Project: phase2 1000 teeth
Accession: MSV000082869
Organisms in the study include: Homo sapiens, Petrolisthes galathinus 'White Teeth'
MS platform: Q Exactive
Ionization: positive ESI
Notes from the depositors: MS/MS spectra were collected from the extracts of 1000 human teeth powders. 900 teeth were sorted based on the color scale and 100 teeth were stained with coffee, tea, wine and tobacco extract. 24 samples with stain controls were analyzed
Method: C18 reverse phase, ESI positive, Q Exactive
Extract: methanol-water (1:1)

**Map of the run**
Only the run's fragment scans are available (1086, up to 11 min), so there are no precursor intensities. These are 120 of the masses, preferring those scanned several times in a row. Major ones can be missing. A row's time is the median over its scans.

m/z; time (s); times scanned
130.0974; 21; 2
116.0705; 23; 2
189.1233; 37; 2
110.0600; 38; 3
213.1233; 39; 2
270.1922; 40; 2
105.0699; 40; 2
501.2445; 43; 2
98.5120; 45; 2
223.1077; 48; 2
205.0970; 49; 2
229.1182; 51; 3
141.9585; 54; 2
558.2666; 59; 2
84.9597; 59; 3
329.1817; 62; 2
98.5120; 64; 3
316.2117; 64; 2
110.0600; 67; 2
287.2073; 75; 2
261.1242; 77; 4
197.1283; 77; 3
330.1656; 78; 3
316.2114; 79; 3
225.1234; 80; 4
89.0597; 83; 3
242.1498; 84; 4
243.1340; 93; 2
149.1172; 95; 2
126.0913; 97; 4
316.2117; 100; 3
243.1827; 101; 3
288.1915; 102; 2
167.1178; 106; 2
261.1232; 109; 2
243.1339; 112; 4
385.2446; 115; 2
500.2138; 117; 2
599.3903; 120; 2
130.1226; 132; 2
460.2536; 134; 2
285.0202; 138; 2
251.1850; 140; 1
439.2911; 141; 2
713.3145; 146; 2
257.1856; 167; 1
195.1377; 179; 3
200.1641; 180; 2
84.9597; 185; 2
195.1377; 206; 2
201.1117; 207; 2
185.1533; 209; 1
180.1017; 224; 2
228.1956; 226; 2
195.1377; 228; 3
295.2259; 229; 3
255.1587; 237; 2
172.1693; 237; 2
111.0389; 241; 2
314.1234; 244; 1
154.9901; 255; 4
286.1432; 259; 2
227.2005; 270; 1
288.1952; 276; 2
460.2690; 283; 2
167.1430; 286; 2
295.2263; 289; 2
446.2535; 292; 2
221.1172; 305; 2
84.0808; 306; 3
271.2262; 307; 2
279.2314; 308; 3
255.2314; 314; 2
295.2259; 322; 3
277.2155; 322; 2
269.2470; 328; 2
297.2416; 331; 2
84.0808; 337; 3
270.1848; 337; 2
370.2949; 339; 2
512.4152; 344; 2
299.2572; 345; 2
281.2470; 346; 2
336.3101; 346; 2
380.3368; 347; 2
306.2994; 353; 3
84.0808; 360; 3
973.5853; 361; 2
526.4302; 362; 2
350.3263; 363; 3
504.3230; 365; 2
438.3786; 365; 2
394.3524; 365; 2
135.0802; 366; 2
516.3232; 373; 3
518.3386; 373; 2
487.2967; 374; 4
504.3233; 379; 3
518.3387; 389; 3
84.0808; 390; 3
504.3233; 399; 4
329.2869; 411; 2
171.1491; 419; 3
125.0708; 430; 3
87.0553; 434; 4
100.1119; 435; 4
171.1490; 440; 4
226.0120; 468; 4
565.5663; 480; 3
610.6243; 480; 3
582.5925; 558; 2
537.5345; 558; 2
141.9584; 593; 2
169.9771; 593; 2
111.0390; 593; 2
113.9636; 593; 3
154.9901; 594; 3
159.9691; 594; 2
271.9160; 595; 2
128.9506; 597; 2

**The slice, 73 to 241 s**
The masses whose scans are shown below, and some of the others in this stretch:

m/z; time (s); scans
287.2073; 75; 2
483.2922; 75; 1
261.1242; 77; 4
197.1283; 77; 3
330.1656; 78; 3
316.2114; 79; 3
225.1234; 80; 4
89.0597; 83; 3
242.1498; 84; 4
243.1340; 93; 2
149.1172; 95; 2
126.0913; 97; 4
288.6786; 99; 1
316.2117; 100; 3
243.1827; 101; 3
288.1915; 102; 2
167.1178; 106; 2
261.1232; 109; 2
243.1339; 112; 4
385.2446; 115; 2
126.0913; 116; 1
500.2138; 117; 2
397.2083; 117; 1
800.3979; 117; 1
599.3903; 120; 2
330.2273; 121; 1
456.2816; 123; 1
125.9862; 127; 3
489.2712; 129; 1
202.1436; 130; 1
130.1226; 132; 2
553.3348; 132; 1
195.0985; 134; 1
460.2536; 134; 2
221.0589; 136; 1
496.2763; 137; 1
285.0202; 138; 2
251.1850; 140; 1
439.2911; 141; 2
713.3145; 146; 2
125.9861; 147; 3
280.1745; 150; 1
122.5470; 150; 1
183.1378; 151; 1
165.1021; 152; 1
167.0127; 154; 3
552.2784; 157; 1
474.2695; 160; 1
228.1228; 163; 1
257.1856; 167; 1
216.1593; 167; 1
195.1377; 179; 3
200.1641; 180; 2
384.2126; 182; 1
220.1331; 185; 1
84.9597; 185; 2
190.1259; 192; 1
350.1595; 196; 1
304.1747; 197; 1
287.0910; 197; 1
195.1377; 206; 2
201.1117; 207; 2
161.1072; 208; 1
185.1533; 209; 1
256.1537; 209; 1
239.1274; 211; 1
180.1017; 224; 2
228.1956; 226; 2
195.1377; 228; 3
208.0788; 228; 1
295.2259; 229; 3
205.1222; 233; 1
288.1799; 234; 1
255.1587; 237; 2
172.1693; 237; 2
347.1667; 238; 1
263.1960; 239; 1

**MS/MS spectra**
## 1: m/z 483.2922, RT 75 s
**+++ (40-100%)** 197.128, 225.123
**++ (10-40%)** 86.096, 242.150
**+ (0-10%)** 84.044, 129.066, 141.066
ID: Assigned product ions: 225.123 C11H17N2O3+, 197.128 C10H17N2O2+, 86.096 C5H12N+. Ion formula probably C22H39N6O6+.

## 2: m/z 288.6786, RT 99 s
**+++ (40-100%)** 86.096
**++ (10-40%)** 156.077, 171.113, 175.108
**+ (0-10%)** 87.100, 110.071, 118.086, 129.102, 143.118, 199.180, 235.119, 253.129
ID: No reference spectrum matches. No formula scored well. By mass alone: 86.096 C5H12N+.

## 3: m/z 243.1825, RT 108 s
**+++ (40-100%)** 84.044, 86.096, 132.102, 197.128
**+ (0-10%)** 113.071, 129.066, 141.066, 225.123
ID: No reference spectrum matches. No formula scored well. By mass alone: 141.066 C6H9N2O2+, 129.066 C5H9N2O2+, 86.096 C5H12N+, 84.044 C4H6NO+.

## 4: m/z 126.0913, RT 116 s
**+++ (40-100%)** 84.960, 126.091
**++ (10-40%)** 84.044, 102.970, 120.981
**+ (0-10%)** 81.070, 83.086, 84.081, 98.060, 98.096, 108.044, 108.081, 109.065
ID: Peaks explained: 109.065 C7H9O+, 84.044 C4H6NO+, 81.070 C6H9+. Composition C7H12NO+; not identified further. Some main peaks are unassigned, so the spectrum may be mixed.

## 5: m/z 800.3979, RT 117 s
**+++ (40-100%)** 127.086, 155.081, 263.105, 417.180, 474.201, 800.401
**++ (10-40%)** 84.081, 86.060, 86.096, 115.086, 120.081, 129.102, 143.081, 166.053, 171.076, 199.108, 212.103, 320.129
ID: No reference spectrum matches. No formula scored well. By mass alone: 171.076 C7H11N2O3+, 129.102 C6H13N2O+, 127.086 C6H11N2O+, 86.096 C5H12N+, 86.060 C4H8NO+.

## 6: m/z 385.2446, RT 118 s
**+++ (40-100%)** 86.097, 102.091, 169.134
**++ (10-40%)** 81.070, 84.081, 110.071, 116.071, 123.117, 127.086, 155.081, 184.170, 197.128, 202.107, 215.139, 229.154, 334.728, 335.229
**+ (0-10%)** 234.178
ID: Ion formula probably C18H33N4O5+. A better scan would help confirm this.

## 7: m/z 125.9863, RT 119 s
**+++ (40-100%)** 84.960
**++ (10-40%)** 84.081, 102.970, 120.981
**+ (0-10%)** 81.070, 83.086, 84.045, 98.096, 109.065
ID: Likely calcium adduct ion: CaC3H4NO2+.

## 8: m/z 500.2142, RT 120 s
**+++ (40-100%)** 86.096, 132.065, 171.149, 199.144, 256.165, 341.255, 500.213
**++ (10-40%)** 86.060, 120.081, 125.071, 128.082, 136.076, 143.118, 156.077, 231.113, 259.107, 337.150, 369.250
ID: Peaks explained: 256.165 C12H22N3O3+, 171.149 C9H19N2O+. Ion formula probably C24H30N5O7+.
Possible structures for C24H29N5O7 [M+H]+ (probability):
- NC(N)=NCCCC(=O)C(=O)NC(Cc1ccc(O)cc1)C(=O)NC(Cc1ccc(O)cc1)C(=O)O (in silico) (0.10)
- not listed (0.90)

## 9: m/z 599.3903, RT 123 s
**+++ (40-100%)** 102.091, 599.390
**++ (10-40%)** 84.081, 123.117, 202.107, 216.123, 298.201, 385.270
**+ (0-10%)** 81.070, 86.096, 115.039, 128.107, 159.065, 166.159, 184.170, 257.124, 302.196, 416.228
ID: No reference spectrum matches. Ranked ion formulas (unconfirmed): C31H55N2O9+, score 0.23. By mass alone: 123.117 C9H15+, 102.091 C5H12NO+, 84.081 C5H10N+, 81.070 C6H9+.

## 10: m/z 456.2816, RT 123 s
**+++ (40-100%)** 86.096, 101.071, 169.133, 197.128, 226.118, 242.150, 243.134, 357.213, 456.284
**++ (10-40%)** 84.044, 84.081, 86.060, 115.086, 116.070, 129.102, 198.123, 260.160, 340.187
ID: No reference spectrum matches. Ranked ion formulas (unconfirmed): C21H38N5O6+, score 0.11. By mass alone: 115.086 C5H11N2O+, 101.071 C4H9N2O+, 86.096 C5H12N+, 86.060 C4H8NO+, 84.044 C4H6NO+.

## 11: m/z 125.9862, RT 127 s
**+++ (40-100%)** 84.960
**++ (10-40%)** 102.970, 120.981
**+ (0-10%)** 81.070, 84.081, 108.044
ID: Likely calcium adduct ion: CaC3H4NO2+.

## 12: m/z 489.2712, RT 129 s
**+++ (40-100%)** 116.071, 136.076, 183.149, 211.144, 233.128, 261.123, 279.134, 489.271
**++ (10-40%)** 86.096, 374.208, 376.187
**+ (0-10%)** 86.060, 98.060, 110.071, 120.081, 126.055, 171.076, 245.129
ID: [M+H]+ of C25H36N4O6; a weak lead is CC(C)CC(N)C(=O)N1CCCC1C(=O)NC(Cc1ccc(O)cc1)C(=O)N1CCCC1C(=O)O or something close to it. Class: Polypeptides.
Possible structures for C25H36N4O6 [M+H]+ (probability):
- CC(C)CC(N)C(=O)N1CCCC1C(=O)NC(Cc1ccc(O)cc1)C(=O)N1CCCC1C(=O)O (0.34)
- CCC(C)C(N)C(=O)N1CCCC1C(=O)NC(Cc1ccc(O)cc1)C(=O)N1CCCC1C(=O)O (in silico) (0.06)
- not listed (0.60)

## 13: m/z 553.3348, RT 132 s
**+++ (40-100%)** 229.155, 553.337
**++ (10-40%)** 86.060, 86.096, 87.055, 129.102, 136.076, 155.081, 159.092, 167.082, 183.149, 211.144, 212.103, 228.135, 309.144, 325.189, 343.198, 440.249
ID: Ion formula probably C26H45N6O7+. A better scan would help confirm this.

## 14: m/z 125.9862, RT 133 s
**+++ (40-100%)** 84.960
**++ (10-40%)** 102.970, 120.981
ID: Likely calcium adduct ion: CaC3H4NO2+.

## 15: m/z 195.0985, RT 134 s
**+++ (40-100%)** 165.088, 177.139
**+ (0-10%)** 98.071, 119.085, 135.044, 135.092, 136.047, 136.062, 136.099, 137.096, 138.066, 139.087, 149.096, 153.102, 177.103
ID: Ion formula probably C9H16NaO3+. The call may need more than this one scan.

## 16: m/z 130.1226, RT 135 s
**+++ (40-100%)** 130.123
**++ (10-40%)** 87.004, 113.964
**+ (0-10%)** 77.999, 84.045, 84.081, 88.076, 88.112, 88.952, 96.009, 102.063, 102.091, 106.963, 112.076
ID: C7H16NO+; most likely C7H15NO as [M+H]+. No structure assigned.

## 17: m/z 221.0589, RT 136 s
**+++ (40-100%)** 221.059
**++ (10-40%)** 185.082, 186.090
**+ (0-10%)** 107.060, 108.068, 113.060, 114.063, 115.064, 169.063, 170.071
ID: Ion formula probably C10H10ClN4+.
Possible structures for C10H9ClN4 [M+H]+ (probability):
- 4-N-(6-chloropyridazin-3-yl)benzene-1,4-diamine, Nc1ccc(Nc2ccc(Cl)nn2)cc1 (0.12)
- Nc1ccc(Nc2nccc(Cl)n2)cc1 (in silico) (0.03)
- not listed (0.85)

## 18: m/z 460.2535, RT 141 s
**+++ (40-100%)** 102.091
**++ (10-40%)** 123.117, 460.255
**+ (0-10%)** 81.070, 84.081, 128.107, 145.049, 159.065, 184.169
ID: Ion formula probably C22H38NO9+. A better scan would help confirm this.
Possible structures for C22H37NO9 [M+H]+ (probability):
- COC(=O)CCC(=O)OCCOC(=O)CCC(=O)OCCN1C(C)(C)CC(O)CC1(C)C (in silico) (0.11)
- not listed (0.89)

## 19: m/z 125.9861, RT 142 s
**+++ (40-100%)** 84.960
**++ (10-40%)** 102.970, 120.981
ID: Likely calcium adduct ion: CaC3H4NO2+.

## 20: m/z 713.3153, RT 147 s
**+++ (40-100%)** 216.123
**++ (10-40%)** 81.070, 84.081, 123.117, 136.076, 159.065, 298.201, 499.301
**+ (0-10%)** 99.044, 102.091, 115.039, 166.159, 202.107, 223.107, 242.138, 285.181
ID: C34H45N6O11+; most likely C34H44N6O11 as [M+H]+. No structure assigned. A better scan would help confirm this.
Possible structures for C34H44N6O11 [M+H]+ (probability):
- CC(C)CC(NC(=O)C1CCC(=O)N1)C(=O)NC(CO)C(=O)NC(Cc1ccc(O)cc1)C(=O)NCC(=O)NC(Cc1ccc(O)cc1)C(=O)O (in silico) (0.11)
- CCC(C)C(NC(=O)C1CCC(=O)N1)C(=O)NC(CO)C(=O)NC(Cc1ccc(O)cc1)C(=O)NCC(=O)NC(Cc1ccc(O)cc1)C(=O)O (in silico) (0.03)
- not listed (0.86)

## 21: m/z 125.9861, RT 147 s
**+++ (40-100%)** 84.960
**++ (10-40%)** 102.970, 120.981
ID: Likely calcium adduct ion: CaC3H4NO2+.

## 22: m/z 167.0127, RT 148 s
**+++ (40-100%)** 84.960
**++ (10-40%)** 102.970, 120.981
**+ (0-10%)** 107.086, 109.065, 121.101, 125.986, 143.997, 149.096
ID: Reads as inorganic or metal-containing ion.

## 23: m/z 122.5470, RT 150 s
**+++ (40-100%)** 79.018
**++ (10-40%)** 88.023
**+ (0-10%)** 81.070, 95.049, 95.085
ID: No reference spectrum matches. No formula scored well.

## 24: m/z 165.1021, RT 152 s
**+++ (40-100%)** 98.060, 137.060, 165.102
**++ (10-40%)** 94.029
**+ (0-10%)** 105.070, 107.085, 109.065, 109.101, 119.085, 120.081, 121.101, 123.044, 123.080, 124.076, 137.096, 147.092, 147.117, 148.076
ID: Fragments: 147.092 C9H11N2+, 124.076 C7H10NO+, 109.101 C8H13+, 107.085 C8H11+, 98.060 C5H8NO+, 94.029 C5H4NO+. Composition C9H13N2O+; not identified further.

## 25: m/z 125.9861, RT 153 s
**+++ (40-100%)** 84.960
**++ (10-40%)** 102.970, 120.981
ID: Likely calcium adduct ion: CaC3H4NO2+.

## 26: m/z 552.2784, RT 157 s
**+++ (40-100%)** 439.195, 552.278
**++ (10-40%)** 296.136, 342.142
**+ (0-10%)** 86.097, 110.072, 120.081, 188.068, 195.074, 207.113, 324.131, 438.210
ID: [M+Na]+ of C27H39N5O6; a weak lead is CC(C)CC(NC(=O)C1CCCN1C(=O)C(Cc1ccccc1)NC(=O)C1CCCN1C(=O)CN)C(=O)O or something close to it. Class: Polypeptides.

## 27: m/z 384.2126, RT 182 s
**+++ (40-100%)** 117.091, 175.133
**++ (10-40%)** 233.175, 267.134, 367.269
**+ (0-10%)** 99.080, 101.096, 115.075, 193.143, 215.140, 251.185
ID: Assigned product ions: 267.134 C13H19N2O4+, 175.133 C9H19O3+, 117.091 C6H13O2+. Ion formula probably C18H30N3O6+.

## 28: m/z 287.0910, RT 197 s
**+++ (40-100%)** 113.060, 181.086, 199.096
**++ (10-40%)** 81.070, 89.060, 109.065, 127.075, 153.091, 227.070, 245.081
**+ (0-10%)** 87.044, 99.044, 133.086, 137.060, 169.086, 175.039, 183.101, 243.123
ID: Ion formula probably C16H15O5+.

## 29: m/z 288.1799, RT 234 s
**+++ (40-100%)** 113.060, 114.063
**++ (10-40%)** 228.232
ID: Ion formula probably C14H26NO5+.

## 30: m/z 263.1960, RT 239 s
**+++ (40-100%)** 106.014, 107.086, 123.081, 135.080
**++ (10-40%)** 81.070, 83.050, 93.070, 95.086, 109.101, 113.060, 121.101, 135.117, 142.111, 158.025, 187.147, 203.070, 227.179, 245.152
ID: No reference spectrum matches. Ranked ion formulas (unconfirmed): C12H27N2O4+, score 0.75. Assuming C12H27N2O4+: assigned product ions: 135.080 C9H11O+, 107.086 C8H11+, 106.014 C2H4NO4+.

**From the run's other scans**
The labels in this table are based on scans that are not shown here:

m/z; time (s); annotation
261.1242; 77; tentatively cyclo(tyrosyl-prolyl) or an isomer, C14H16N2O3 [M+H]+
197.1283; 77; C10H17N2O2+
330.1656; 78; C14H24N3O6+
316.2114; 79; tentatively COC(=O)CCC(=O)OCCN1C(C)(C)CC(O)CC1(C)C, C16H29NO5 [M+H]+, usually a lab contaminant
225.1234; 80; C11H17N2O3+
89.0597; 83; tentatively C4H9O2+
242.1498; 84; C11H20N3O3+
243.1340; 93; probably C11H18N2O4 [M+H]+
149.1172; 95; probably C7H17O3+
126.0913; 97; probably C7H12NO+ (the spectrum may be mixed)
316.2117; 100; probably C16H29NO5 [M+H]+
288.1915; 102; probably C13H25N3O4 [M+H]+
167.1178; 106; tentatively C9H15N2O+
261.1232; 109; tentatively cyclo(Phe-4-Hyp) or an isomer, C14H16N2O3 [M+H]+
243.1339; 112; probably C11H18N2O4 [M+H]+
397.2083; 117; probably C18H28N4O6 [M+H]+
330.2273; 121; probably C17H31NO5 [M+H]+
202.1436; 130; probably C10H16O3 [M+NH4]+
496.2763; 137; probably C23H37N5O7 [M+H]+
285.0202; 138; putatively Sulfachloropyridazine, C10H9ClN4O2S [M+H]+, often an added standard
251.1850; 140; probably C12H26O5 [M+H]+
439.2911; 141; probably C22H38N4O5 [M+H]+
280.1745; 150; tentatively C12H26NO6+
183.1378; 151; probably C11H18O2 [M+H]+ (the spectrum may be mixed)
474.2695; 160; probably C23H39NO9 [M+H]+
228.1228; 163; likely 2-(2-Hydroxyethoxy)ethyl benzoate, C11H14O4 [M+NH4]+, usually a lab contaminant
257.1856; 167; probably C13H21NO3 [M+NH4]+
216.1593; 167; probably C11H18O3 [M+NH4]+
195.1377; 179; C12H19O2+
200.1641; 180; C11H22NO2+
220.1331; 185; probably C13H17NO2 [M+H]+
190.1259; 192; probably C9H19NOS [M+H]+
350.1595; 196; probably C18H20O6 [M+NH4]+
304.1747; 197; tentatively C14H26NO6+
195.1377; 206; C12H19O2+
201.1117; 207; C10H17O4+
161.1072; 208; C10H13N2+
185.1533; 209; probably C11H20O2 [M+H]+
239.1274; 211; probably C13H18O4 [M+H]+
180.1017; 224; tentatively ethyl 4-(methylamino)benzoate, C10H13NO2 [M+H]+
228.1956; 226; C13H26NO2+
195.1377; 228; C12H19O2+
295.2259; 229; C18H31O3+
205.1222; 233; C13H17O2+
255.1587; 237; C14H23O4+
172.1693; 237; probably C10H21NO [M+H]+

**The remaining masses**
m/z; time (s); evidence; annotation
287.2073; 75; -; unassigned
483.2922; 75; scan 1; tentatively C22H39N6O6+
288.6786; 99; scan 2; unassigned
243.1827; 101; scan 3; unassigned
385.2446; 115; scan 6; tentatively C18H33N4O5+
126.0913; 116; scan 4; probably C7H12NO+ (the spectrum may be mixed)
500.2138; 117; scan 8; tentatively C24H30N5O7+
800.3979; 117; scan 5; unassigned
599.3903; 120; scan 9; unassigned
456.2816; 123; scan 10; unassigned
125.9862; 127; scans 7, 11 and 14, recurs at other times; probably a calcium adduct ion (perhaps background, or a peak's tail)
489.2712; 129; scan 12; tentatively CC(C)CC(N)C(=O)N1CCCC1C(=O)NC(Cc1ccc(O)cc1)C(=O)N1CCCC1C(=O)O or an isomer, C25H36N4O6 [M+H]+
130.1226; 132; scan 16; probably C7H15NO [M+H]+
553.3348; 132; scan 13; tentatively C26H45N6O7+
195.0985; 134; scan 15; tentatively C9H16NaO3+
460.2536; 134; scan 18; tentatively C22H38NO9+
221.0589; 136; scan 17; tentatively C10H10ClN4+
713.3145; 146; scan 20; probably C34H44N6O11 [M+H]+
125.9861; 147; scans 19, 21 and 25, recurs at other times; probably a calcium adduct ion (perhaps background, or a peak's tail)
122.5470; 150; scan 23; unassigned
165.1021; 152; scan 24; probably C9H13N2O+
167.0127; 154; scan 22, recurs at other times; probably an inorganic or metal-containing ion (perhaps background, or a peak's tail)
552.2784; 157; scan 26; tentatively CC(C)CC(NC(=O)C1CCCN1C(=O)C(Cc1ccccc1)NC(=O)C1CCCN1C(=O)CN)C(=O)O or an isomer, C27H39N5O6 [M+Na]+
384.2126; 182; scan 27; tentatively C18H30N3O6+
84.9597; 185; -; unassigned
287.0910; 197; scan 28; tentatively C16H15O5+
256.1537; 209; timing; probably [M+NH4]+ of the molecule that gives 239.1274 (C13H18O4)
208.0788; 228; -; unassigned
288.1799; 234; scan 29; tentatively C14H26NO5+
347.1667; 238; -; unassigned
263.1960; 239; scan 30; unassigned

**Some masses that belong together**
- At 211 s, 2 masses probably come from one molecule, C13H18O4: 239.1274 [M+H]+ and 256.1537 [M+NH4]+.